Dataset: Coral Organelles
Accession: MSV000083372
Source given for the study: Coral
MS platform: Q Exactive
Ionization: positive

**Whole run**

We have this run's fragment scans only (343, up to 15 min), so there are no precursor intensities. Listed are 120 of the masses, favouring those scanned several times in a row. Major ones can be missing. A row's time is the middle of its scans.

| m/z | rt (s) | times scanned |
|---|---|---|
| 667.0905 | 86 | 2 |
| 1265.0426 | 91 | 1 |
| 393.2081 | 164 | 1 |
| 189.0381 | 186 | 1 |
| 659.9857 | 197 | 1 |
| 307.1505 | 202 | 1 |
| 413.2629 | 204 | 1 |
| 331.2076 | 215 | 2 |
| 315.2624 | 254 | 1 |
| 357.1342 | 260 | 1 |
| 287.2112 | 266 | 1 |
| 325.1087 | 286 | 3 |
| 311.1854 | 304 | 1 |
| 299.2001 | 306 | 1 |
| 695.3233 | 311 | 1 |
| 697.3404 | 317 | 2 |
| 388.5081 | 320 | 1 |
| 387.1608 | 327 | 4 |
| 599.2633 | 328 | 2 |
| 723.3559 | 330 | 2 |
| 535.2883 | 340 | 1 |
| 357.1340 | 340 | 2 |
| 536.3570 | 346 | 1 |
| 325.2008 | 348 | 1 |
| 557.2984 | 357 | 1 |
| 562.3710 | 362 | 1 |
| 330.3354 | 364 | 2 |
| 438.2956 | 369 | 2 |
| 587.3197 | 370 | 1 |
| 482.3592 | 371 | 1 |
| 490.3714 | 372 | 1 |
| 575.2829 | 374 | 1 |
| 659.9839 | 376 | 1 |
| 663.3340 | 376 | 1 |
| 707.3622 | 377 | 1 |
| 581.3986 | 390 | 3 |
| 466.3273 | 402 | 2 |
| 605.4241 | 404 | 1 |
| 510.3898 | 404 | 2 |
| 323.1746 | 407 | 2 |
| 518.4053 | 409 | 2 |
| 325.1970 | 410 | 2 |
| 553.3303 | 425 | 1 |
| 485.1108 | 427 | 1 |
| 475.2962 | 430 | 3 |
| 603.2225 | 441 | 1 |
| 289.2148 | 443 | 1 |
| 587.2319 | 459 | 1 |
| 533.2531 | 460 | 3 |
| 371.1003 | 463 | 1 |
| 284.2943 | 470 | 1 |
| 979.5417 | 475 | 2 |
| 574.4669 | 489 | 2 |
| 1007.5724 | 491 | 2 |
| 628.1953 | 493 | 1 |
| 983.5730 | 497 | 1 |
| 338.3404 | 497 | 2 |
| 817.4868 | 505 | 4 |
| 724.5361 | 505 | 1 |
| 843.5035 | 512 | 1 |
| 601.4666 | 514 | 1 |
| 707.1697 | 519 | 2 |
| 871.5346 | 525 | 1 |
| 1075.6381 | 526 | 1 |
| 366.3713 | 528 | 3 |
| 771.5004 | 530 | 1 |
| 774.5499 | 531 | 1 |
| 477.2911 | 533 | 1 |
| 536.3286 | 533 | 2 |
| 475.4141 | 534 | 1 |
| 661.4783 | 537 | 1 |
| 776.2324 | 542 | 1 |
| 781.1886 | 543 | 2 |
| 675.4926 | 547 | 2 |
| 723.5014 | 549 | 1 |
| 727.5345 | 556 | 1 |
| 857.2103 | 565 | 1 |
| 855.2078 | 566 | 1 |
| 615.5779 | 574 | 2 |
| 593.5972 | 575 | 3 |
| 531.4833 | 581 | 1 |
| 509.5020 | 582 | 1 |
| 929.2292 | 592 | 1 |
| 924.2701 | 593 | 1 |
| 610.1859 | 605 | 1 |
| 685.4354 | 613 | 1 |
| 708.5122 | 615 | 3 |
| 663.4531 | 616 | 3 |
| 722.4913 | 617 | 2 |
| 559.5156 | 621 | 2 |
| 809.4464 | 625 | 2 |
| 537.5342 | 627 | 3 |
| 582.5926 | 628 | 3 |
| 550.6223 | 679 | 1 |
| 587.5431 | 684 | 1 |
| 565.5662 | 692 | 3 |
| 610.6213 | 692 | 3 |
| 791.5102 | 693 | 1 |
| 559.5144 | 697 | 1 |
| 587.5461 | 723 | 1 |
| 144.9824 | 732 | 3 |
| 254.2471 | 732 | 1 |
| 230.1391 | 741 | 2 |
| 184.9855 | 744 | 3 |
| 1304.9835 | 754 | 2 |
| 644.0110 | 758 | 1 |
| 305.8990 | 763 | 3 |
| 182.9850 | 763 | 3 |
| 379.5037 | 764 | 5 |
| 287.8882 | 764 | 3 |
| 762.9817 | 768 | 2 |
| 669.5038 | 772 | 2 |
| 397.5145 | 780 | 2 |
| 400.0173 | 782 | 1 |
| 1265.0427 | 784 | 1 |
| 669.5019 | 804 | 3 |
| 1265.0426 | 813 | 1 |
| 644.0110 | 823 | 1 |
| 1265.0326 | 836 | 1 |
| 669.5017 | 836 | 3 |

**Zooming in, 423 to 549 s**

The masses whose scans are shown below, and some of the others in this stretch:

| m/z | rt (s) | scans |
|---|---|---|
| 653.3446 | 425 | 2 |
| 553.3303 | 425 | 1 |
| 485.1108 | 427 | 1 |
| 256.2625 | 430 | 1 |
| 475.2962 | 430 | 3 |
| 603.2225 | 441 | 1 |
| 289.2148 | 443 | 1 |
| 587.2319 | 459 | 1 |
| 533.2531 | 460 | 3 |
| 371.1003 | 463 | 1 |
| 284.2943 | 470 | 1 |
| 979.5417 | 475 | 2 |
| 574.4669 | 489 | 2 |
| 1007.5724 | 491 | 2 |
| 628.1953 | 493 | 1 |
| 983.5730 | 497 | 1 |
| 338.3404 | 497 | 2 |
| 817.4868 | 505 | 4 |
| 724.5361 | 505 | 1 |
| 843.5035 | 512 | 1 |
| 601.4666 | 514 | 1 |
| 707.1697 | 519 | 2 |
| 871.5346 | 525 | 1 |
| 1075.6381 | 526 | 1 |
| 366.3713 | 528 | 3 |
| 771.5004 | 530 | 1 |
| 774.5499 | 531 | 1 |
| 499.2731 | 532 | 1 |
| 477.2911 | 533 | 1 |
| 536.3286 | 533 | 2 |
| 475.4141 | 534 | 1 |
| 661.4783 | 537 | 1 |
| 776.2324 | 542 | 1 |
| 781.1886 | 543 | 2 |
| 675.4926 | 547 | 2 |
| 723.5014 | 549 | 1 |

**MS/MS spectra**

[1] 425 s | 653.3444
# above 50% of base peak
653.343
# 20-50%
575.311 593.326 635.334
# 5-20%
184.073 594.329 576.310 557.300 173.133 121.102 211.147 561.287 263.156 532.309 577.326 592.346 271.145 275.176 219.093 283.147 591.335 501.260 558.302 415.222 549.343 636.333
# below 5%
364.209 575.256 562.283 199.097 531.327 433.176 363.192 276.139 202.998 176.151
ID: Mass differences fit H2O to 635.334, C3H9NO2 to 562.283.

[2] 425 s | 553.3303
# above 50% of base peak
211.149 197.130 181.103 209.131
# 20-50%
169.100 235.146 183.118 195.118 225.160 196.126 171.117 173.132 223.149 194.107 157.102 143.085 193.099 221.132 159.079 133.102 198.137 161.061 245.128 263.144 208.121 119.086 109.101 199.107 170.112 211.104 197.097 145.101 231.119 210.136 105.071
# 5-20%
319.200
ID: By mass alone: 173.132 C13H17+, 171.117 C13H15+, 145.101 C11H13+, 133.102 C10H13+, 119.086 C9H11+, 109.101 C8H13+, 105.071 C8H9+.

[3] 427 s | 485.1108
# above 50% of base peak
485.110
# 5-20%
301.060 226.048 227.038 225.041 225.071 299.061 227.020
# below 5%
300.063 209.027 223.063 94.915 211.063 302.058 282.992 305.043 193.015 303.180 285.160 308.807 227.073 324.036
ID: Reads as siloxane background ion.

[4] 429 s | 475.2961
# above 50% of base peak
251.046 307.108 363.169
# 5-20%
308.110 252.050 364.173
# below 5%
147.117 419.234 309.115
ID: Ion formula C28H44O4P+; adduct and structure open. A better scan would help confirm this.

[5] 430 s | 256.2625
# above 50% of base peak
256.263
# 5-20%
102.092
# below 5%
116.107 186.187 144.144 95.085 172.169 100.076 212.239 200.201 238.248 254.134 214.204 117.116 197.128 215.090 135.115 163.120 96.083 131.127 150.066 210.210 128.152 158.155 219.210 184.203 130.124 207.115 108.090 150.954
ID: Tentative composition C16H34NO+. A better scan would help confirm this.
Peak formulas, by exact mass:
- 95.085: C7H11+
- 100.076: C5H10NO+
- 102.092: C5H12NO+
- 116.107: C6H14NO+
- 172.169: C10H22NO+
- 200.201: C12H26NO+
- 256.263: precursor

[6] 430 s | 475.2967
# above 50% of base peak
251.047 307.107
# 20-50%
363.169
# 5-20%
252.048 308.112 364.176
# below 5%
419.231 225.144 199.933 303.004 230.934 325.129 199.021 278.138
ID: Ion formula C28H44O4P+; adduct and structure open. A better scan would help confirm this.

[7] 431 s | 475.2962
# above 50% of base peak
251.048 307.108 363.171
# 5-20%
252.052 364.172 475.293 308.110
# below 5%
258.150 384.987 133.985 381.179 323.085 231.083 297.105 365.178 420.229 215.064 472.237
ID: Ion C28H44O4P+, likely [M+H]+ of C28H43O4P; structure open.

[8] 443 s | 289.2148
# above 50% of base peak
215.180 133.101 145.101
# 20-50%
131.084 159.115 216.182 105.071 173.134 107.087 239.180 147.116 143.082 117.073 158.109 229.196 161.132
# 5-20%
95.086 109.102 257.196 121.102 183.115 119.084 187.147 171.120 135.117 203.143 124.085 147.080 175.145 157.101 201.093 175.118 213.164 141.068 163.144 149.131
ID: By mass alone: 161.132 C12H17+, 157.101 C12H13+, 145.101 C11H13+, 135.117 C10H15+, 133.101 C10H13+, 95.086 C7H11+.

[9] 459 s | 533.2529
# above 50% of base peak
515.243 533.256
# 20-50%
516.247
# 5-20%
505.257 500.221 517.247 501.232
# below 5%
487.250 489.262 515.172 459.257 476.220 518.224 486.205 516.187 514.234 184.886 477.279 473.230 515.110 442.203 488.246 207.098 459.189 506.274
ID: Tentative composition C33H33N4O3+.
Peak formulas, by exact mass:
- 487.250: C32H31N4O+
- 500.221: C32H28N4O2+•
- 515.243: C33H31N4O2+
- 533.256: precursor

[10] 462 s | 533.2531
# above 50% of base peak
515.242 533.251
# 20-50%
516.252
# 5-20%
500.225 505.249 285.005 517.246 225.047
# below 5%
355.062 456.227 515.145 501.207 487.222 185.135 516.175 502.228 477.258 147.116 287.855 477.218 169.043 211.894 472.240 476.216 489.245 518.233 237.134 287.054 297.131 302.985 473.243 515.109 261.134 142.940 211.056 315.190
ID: Mass differences fit H2O to 515.242. Tentative formulas, best first: C24H41N2O9S+ 0.44.

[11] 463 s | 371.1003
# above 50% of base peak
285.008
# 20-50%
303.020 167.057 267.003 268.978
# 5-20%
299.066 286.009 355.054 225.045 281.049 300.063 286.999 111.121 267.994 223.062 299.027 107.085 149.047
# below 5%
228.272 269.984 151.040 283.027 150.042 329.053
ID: Reads as siloxane background ion.

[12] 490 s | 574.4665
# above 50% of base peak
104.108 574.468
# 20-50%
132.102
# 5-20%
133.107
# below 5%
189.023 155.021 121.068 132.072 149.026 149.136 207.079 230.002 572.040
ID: Ion C32H64NO7+, likely [M+H]+ of C32H63NO7; structure open. A better scan would help confirm this.
Peak formulas, by exact mass:
- 104.108: C5H14NO+
- 132.102: C6H14NO2+
- 574.468: precursor
Structure candidates for C32H63NO7 [M+H]+, most likely first:
- 0.38 CCCCCCCCCCCCCCCCCCCCCC(=O)OCC(O)COC(OCC[N+](C)(C)C)C(=O)[O-]
- 0.62 none of these

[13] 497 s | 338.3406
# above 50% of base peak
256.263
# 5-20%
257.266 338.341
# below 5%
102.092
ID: [M+H]+ of C22H43NO; probably N-cyclohexylhexadecanamide, CCCCCCCCCCCCCCCC(=O)NC1CCCCC1 or a near isomer.
Peak formulas, by exact mass:
- 256.263: C16H34NO+
- 338.341: precursor

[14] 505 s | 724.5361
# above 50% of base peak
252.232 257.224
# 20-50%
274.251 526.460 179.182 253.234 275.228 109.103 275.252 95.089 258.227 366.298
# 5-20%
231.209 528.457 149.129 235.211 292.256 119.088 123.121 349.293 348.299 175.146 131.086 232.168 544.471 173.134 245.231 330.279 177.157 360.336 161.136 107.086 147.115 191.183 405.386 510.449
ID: Tentative composition C41H74NO9+. A better scan would help confirm this.

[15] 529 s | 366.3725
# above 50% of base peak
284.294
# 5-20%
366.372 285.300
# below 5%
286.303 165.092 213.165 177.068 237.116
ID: Ion formula C24H48NO+; adduct and structure open. A better scan would help confirm this.

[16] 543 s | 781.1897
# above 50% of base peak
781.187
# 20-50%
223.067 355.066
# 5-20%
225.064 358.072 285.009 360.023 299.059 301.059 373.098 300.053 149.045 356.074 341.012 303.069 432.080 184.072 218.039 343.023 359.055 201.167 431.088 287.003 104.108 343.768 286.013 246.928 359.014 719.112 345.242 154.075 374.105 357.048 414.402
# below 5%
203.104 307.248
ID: Reads as siloxane background ion. A better scan would help confirm this.

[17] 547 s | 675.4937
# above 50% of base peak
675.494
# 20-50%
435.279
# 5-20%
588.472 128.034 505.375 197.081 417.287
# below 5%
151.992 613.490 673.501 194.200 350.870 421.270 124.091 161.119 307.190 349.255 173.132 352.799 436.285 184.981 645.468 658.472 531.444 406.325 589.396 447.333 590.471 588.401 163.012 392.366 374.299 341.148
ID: Ion formula C37H68N2NaO7+; adduct and structure open. A better scan would help confirm this.

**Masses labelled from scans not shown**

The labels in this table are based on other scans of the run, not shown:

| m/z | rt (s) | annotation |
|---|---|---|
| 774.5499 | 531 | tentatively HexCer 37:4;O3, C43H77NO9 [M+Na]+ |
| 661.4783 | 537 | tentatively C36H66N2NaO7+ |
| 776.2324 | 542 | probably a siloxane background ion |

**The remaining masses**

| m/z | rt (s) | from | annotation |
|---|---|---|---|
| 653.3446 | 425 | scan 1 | unlabelled |
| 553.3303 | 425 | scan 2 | unlabelled |
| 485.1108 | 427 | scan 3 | probably a siloxane background ion |
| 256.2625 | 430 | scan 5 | tentatively C16H34NO+ |
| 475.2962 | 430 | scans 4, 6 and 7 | probably C28H43O4P [M+H]+ |
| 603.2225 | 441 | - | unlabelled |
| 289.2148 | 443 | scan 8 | unlabelled |
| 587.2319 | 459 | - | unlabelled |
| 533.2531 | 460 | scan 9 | tentatively C33H33N4O3+ |
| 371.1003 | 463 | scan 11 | probably a siloxane background ion |
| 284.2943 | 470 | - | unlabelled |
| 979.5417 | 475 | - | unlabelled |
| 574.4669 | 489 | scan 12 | probably C32H63NO7 [M+H]+ |
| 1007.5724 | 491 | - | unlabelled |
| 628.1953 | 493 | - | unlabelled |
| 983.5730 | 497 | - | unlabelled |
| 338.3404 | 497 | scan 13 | likely N-cyclohexylhexadecanamide or an isomer, C22H43NO [M+H]+, usually a lab contaminant |
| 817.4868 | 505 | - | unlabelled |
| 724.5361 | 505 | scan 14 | tentatively C41H74NO9+ |
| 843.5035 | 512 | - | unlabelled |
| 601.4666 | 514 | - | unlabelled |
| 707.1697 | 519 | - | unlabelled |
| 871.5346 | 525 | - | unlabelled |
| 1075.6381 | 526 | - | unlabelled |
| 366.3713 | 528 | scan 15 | probably C24H48NO+ |
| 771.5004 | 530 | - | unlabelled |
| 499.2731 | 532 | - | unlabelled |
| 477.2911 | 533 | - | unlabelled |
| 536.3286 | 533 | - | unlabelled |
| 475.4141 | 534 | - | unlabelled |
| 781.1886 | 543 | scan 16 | probably a siloxane background ion |
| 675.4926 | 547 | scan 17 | probably C37H68N2NaO7+ |
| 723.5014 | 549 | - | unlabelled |